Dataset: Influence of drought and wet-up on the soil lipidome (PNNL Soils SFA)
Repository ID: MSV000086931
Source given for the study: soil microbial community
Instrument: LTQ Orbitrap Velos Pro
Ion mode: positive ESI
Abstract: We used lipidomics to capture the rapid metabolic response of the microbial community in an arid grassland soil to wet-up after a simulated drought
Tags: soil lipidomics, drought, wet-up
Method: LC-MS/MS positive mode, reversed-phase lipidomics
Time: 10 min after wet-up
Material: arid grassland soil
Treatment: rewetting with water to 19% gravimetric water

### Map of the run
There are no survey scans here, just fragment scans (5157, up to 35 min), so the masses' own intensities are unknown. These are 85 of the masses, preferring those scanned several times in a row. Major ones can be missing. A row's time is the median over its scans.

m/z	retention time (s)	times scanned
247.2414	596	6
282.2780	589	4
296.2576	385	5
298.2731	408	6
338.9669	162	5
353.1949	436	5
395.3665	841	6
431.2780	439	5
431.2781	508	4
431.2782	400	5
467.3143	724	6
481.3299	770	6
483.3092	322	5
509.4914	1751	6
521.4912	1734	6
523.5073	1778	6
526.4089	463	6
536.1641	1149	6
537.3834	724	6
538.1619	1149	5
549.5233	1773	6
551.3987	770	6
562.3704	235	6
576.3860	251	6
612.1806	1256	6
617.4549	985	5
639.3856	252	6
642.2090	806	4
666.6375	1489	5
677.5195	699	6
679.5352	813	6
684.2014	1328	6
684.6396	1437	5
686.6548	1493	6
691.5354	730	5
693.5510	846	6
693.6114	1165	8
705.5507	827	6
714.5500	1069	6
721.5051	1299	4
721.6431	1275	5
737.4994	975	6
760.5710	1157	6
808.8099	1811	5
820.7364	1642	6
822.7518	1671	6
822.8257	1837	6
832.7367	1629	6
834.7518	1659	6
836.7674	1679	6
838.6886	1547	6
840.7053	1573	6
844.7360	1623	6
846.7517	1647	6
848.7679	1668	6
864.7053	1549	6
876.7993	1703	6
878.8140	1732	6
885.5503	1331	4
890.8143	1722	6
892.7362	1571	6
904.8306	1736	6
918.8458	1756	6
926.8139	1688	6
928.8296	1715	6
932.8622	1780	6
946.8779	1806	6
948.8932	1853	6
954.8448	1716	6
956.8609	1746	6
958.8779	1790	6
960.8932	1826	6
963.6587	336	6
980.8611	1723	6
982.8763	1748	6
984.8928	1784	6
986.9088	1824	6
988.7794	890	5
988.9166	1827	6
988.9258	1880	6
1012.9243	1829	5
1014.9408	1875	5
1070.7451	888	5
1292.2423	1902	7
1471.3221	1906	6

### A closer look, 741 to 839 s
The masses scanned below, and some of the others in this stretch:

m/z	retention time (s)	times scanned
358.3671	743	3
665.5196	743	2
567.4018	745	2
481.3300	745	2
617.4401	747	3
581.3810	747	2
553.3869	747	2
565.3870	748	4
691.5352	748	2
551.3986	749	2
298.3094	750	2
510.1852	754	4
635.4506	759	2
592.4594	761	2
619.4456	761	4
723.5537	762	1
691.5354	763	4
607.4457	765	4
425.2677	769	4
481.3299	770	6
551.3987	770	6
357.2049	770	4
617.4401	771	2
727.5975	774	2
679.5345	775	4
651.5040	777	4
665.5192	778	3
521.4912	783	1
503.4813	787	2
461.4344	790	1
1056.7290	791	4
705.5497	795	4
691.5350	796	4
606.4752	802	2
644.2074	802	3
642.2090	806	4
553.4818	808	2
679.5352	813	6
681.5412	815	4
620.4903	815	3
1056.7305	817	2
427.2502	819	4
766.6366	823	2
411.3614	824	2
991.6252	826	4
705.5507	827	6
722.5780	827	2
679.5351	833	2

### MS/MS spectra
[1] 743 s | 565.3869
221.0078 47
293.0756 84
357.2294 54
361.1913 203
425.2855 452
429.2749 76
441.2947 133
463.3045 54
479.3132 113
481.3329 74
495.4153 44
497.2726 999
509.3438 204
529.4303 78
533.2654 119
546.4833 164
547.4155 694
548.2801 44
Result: Tentative composition C36H53O5+. A better scan would help confirm this. Much of the strong signal is not assigned to this ion.

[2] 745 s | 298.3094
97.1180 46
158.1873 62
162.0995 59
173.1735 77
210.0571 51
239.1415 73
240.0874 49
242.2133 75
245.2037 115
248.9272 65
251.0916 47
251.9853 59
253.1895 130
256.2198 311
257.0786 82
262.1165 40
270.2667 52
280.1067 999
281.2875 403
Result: Tentative composition C19H40NO+.

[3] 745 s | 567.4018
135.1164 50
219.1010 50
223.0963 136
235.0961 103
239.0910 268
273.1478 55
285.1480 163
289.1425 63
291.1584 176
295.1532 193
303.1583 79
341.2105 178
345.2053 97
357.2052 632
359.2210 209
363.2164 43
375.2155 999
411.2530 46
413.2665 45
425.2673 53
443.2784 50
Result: Likely formula C36H54O5 ([M+H]+, ion C36H55O5+). Estimated probability 0.90.
Possible structures for C36H54O5 [M+H]+ (probability): CCC(C)C(=O)C12C(=O)C3(CC=C(C)CCC=C(C)C)CC(CC(C(C)(C)O)C(CC=C(C)C)(C3=O)C1=O)C2(C)C 0.06; CCC(C)C(=O)C1C(=O)C2(CC=C(C)C)OC(=O)C(CC=C(C)CCC=C(C)C)(CC(CC=C(C)C)C1(C)C)C2=O 0.04; something else 0.90
Fragment ions: m/z 443.2784 C27H39O5+; m/z 425.2673 C27H37O4+; m/z 413.2665 C26H37O4+; m/z 411.2530 C26H35O4+; m/z 375.2155 C22H31O5+; m/z 363.2164 C21H31O5+; m/z 359.2210 C22H31O4+; m/z 357.2052 C22H29O4+; m/z 345.2053 C21H29O4+; m/z 341.2105 C22H29O3+; m/z 303.1583 C18H23O4+; m/z 295.1532 C16H23O5+; m/z 291.1584 C17H23O4+; m/z 289.1425 C17H21O4+; m/z 285.1480 C18H21O3+; m/z 273.1478 C17H21O3+; m/z 239.0910 C12H15O5+; m/z 235.0961 C13H15O4+; m/z 223.0963 C12H15O4+; m/z 219.1010 C13H15O3+; m/z 135.1164 C10H15+

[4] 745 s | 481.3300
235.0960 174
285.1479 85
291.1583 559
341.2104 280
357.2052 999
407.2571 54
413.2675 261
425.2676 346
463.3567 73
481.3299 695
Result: Tentative composition C31H45O4+. Estimated probability 0.88.
Fragment ions: m/z 481.3299 precursor; m/z 425.2676 C27H37O4+ loss of C4H8; m/z 413.2675 C26H37O4+ loss of C5H8; m/z 407.2571 C27H35O3+ loss of C4H10O; m/z 357.2052 C22H29O4+; m/z 341.2104 C22H29O3+; m/z 291.1583 C17H23O4+; m/z 285.1479 C18H21O3+; m/z 235.0960 C13H15O4+

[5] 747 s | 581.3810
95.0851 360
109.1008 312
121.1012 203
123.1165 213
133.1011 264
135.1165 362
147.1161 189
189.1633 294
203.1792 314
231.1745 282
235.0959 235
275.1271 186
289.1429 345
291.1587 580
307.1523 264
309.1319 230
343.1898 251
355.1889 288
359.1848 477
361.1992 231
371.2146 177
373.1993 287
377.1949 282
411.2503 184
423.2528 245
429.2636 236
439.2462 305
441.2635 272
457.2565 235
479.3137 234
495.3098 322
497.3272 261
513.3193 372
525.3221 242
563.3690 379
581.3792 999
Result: Tentative composition C36H53O6+. Estimated probability 0.70.
Fragment ions: m/z 581.3792 precursor; m/z 563.3690 C36H51O5+ loss of H2O; m/z 525.3221 C32H45O6+ loss of C4H8; m/z 513.3193 C31H45O6+ loss of C5H8; m/z 497.3272 C31H45O5+ loss of C5H8O; m/z 495.3098 C31H43O5+ loss of C5H10O; m/z 479.3137 C31H43O4+; m/z 457.2565 C27H37O6+; m/z 441.2635 C27H37O5+; m/z 439.2462 C27H35O5+; m/z 429.2636 C26H37O5+; m/z 423.2528 C27H35O4+; m/z 411.2503 C26H35O4+; m/z 377.1949 C21H29O6+; m/z 373.1993 C22H29O5+; m/z 361.1992 C21H29O5+; m/z 359.1848 C21H27O5+; m/z 355.1889 C22H27O4+; m/z 343.1898 C21H27O4+; m/z 309.1319 C16H21O6+; m/z 307.1523 C17H23O5+; m/z 291.1587 C17H23O4+; m/z 289.1429 C17H21O4+; m/z 275.1271 C16H19O4+; m/z 235.0959 C13H15O4+; m/z 231.1745 C16H23O+; m/z 203.1792 C15H23+; m/z 189.1633 C14H21+; m/z 147.1161 C11H15+; m/z 135.1165 C10H15+; m/z 133.1011 C10H13+; m/z 123.1165 C9H15+; m/z 121.1012 C9H13+; m/z 109.1008 C8H13+; m/z 95.0851 C7H11+

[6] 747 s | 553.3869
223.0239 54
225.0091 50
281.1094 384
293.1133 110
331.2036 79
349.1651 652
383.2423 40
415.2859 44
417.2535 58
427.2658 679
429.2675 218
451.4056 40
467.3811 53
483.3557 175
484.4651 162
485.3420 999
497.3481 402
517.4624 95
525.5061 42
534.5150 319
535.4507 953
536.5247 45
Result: The ion is C35H53O5+. A better scan would help confirm this. Much of the strong signal is not assigned to this ion.

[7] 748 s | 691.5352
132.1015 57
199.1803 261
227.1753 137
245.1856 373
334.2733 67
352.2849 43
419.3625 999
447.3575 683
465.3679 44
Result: Tentative composition C39H71N4O6+. Estimated probability 0.54.
Fragment ions: m/z 465.3679 C27H49N2O4+; m/z 447.3575 C27H47N2O3+; m/z 419.3625 C26H47N2O2+; m/z 352.2849 C21H38NO3+; m/z 334.2733 C21H36NO2+; m/z 245.1856 C12H25N2O3+; m/z 227.1753 C12H23N2O2+; m/z 199.1803 C11H23N2O+; m/z 132.1015 C6H14NO2+

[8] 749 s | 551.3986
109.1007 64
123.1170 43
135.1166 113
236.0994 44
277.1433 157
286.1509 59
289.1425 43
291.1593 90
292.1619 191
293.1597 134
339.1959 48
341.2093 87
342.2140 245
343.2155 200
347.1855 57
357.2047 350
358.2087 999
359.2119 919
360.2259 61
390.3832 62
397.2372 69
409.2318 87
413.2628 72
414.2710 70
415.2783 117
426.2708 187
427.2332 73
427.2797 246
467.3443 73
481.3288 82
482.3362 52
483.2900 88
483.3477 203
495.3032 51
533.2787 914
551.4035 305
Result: Tentative composition C36H53O4+. What was isolated is the M+2 isotope of that ion.

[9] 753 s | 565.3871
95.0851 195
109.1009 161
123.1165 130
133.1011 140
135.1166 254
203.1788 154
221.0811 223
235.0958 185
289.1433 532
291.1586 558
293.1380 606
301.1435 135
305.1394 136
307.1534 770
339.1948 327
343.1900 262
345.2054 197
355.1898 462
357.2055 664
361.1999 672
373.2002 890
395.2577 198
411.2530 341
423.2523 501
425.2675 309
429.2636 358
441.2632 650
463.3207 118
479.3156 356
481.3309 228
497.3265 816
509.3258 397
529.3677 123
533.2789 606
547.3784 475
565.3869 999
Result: Likely formula C36H52O5 ([M+H]+, ion C36H53O5+). Estimated probability 0.77. Likely class: Prenol lipids.
Possible structures for C36H52O5 [M+H]+ (probability): CCC(C)C(=O)C12C(=O)C3=C(OC(C)(C)C4OC34)C(CC=C(C)C)(CC(CC=C(C)C)C1(C)CCC=C(C)C)C2=O (in silico) 0.10; CCC(C)C(=O)C12C(=O)C3(CC=C(C)CCC=C(C)C)CC(C(C4OC4(C)C)C(CC=C(C)C)(C3=O)C1=O)C2(C)C 0.04; something else 0.86
Fragment ions: m/z 565.3869 precursor; m/z 547.3784 C36H51O4+ loss of H2O; m/z 529.3677 C36H49O3+ loss of 2 H2O; m/z 509.3258 C32H45O5+ loss of C4H8; m/z 497.3265 C31H45O5+ loss of C5H8; m/z 481.3309 C31H45O4+ loss of C5H8O; m/z 479.3156 C31H43O4+ loss of C5H10O; m/z 463.3207 C31H43O3+; m/z 441.2632 C27H37O5+; m/z 429.2636 C26H37O5+; m/z 425.2675 C27H37O4+; m/z 423.2523 C27H35O4+; m/z 411.2530 C26H35O4+; m/z 395.2577 C26H35O3+; m/z 373.2002 C22H29O5+; m/z 361.1999 C21H29O5+; m/z 357.2055 C22H29O4+; m/z 355.1898 C22H27O4+; m/z 345.2054 C21H29O4+; m/z 343.1900 C21H27O4+; m/z 339.1948 C22H27O3+; m/z 307.1534 C17H23O5+; m/z 301.1435 C18H21O4+; m/z 293.1380 C16H21O5+; m/z 291.1586 C17H23O4+; m/z 289.1433 C17H21O4+; m/z 235.0958 C13H15O4+; m/z 221.0811 C12H13O4+; m/z 203.1788 C15H23+; m/z 135.1166 C10H15+; m/z 133.1011 C10H13+; m/z 123.1165 C9H15+; m/z 109.1009 C8H13+; m/z 95.0851 C7H11+

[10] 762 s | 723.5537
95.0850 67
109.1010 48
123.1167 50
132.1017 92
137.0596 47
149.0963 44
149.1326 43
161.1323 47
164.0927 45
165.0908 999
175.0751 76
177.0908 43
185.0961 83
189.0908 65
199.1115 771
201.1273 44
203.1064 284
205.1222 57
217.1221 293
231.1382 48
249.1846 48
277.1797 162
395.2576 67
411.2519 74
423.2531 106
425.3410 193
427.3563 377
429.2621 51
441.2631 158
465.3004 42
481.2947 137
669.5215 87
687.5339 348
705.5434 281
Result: Likely formula C46H74O6 ([M+H]+, ion C46H75O6+). Estimated probability 0.73.
Fragment ions: m/z 705.5434 C46H73O5+ loss of H2O; m/z 687.5339 C46H71O4+ loss of 2 H2O; m/z 669.5215 C46H69O3+ loss of 3 H2O; m/z 481.2947 C30H41O5+; m/z 465.3004 C30H41O4+; m/z 441.2631 C27H37O5+; m/z 429.2621 C26H37O5+; m/z 427.3563 C29H47O2+; m/z 425.3410 C29H45O2+; m/z 423.2531 C27H35O4+; m/z 411.2519 C26H35O4+; m/z 395.2576 C26H35O3+; m/z 277.1797 C17H25O3+; m/z 249.1846 C16H25O2+; m/z 231.1382 C15H19O2+; m/z 217.1221 C14H17O2+; m/z 205.1222 C13H17O2+; m/z 203.1064 C13H15O2+; m/z 201.1273 C14H17O+; m/z 199.1115 C14H15O+; m/z 189.0908 C12H13O2+; m/z 185.0961 C13H13O+; m/z 177.0908 C11H13O2+; m/z 175.0751 C11H11O2+; m/z 165.0908 C10H13O2+; m/z 161.1323 C12H17+; m/z 149.1326 C11H17+; m/z 149.0963 C10H13O+; m/z 137.0596 C8H9O2+; m/z 123.1167 C9H15+; m/z 109.1010 C8H13+; m/z 95.0850 C7H11+

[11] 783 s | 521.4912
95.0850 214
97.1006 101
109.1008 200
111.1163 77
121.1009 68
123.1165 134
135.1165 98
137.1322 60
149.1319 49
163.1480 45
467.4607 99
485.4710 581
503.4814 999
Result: Tentatively the lipid FA 34:2;O (C34H64O3, [M+H]+). Estimated probability 0.59.
Fragment ions: m/z 503.4814 C34H63O2+ loss of H2O; m/z 485.4710 C34H61O+ loss of 2 H2O; m/z 467.4607 C34H59+ loss of 3 H2O; m/z 163.1480 C12H19+; m/z 149.1319 C11H17+; m/z 137.1322 C10H17+; m/z 135.1165 C10H15+; m/z 123.1165 C9H15+; m/z 121.1009 C9H13+; m/z 111.1163 C8H15+; m/z 109.1008 C8H13+; m/z 97.1006 C7H13+; m/z 95.0850 C7H11+

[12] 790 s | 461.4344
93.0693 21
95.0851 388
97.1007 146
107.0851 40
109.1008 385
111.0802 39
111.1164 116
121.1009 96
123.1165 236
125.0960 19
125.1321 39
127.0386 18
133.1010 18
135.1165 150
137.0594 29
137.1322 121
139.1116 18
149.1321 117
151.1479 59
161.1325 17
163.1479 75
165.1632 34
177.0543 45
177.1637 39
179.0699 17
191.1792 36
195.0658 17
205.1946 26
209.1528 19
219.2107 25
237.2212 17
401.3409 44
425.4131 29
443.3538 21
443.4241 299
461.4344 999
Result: Tentative composition C31H57O2+. Estimated probability 0.75.
Fragment ions: m/z 461.4344 precursor; m/z 443.4241 C31H55O+ loss of H2O; m/z 425.4131 C31H53+ loss of 2 H2O; m/z 237.2212 C16H29O+; m/z 219.2107 C16H27+; m/z 209.1528 C13H21O2+; m/z 205.1946 C15H25+; m/z 191.1792 C14H23+; m/z 177.1637 C13H21+; m/z 165.1632 C12H21+; m/z 163.1479 C12H19+; m/z 161.1325 C12H17+; m/z 151.1479 C11H19+; m/z 149.1321 C11H17+; m/z 139.1116 C9H15O+; m/z 137.1322 C10H17+; m/z 137.0594 C8H9O2+; m/z 135.1165 C10H15+; m/z 133.1010 C10H13+; m/z 125.1321 C9H17+; m/z 125.0960 C8H13O+; m/z 123.1165 C9H15+; m/z 121.1009 C9H13+; m/z 111.1164 C8H15+; m/z 111.0802 C7H11O+; m/z 109.1008 C8H13+; m/z 107.0851 C8H11+; m/z 97.1007 C7H13+; m/z 95.0851 C7H11+; m/z 93.0693 C7H9+

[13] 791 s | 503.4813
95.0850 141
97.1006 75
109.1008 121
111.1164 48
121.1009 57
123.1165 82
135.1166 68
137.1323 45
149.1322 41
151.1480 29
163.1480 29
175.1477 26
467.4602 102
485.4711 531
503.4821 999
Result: Elutes with scan 11, and together they fit one molecule, C34H64O3, as [M+H]+ there and [M+H-H2O]+ here. That would make the ion C34H63O2+.
Fragment ions: m/z 503.4821 precursor; m/z 485.4711 C34H61O+ loss of H2O; m/z 467.4602 C34H59+ loss of 2 H2O; m/z 175.1477 C13H19+; m/z 163.1480 C12H19+; m/z 151.1480 C11H19+; m/z 149.1322 C11H17+; m/z 137.1323 C10H17+; m/z 135.1166 C10H15+; m/z 123.1165 C9H15+; m/z 121.1009 C9H13+; m/z 111.1164 C8H15+; m/z 109.1008 C8H13+; m/z 97.1006 C7H13+; m/z 95.0850 C7H11+

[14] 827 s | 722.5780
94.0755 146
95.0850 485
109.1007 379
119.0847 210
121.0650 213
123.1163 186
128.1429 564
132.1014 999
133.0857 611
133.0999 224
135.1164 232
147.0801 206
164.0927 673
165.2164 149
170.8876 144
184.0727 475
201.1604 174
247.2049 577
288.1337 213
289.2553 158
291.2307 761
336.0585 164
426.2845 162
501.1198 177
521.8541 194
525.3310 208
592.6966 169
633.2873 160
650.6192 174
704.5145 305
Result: Small ions: 164.0927 C7H10N5+, 135.1164 C10H15+, 133.0857 C6H13O3+, 128.1429 C8H18N+, 123.1163 C9H15+, 121.0650 C8H9O+, 119.0847 C9H11+, 109.1007 C8H13+, 95.0850 C7H11+. Possible markers: 133.0857 (polyethylene glycol unit). Formula: undetermined. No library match.

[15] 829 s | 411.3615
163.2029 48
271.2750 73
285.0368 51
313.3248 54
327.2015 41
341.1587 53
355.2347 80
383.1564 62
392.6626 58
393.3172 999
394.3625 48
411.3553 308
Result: Tentative composition C29H47O+. A better scan would help confirm this. Much of the strong signal is not assigned to this ion.

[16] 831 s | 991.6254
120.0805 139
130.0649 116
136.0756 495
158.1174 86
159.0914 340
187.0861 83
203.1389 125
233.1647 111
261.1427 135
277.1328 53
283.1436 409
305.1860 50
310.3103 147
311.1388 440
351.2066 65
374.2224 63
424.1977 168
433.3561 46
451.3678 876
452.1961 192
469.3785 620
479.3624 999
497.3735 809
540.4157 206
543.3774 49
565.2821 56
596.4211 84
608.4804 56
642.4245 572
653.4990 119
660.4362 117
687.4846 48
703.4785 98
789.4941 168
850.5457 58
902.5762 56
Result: Small ions: 159.0914 C10H11N2+, 158.1174 C8H16NO2+, 136.0756 C8H10NO+, 130.0649 C9H8N+, 120.0805 C8H10N+. Possible markers: 159.0914 (tryptophan immonium), 136.0756 (tyrosine immonium). Formula: undetermined. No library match.

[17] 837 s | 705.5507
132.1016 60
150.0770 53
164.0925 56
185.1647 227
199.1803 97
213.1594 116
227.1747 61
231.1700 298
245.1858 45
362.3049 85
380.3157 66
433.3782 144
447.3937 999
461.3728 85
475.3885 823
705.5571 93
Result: Small ions: 132.1016 C6H14NO2+. Ranked ion formulas (unconfirmed): C40H73N4O6+ 0.14. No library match.

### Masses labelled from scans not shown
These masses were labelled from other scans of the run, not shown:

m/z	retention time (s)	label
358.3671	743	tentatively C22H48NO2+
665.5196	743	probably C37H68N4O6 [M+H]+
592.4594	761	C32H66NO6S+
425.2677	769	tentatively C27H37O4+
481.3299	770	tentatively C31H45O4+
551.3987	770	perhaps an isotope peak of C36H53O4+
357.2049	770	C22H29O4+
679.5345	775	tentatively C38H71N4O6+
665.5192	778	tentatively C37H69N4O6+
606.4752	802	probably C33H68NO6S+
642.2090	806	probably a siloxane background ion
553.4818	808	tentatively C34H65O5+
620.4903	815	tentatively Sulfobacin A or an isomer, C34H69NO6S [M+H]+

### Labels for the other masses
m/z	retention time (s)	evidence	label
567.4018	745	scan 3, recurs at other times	probably C36H54O5 [M+H]+ (perhaps background, or a peak's tail)
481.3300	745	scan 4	tentatively C31H45O4+
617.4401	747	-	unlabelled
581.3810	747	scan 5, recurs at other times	tentatively C36H53O6+ (perhaps background, or a peak's tail)
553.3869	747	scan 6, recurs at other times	probably C35H53O5+ (the spectrum may be mixed) (perhaps background, or a peak's tail)
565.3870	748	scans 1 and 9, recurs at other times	probably C36H52O5 [M+H]+ (perhaps background, or a peak's tail)
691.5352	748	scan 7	tentatively C39H71N4O6+
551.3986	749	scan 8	perhaps an isotope peak of C36H53O4+
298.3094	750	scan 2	tentatively C19H40NO+
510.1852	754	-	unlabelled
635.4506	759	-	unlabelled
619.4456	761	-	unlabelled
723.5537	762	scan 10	probably C46H74O6 [M+H]+
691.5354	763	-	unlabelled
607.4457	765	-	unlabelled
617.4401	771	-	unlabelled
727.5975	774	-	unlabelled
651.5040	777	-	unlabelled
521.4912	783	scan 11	tentatively FA 34:2;O, C34H64O3 [M+H]+
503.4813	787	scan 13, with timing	probably [M+H-H2O]+ of the molecule that gives 521.4912 (tentatively FA 34:2;O)
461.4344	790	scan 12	tentatively C31H57O2+
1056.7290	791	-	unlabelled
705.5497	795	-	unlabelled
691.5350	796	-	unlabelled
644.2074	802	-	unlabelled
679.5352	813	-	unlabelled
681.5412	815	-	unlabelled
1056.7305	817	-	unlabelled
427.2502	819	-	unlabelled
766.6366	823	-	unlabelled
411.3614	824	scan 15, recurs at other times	tentatively C29H47O+ (the spectrum may be mixed) (perhaps background, or a peak's tail)
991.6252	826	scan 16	unlabelled
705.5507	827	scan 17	unlabelled
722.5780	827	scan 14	unlabelled
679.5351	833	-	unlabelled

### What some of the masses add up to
- At 783 s, 2 masses probably come from one molecule, tentatively FA 34:2;O (C34H64O3): 521.4912 [M+H]+ and 503.4813 [M+H-H2O]+.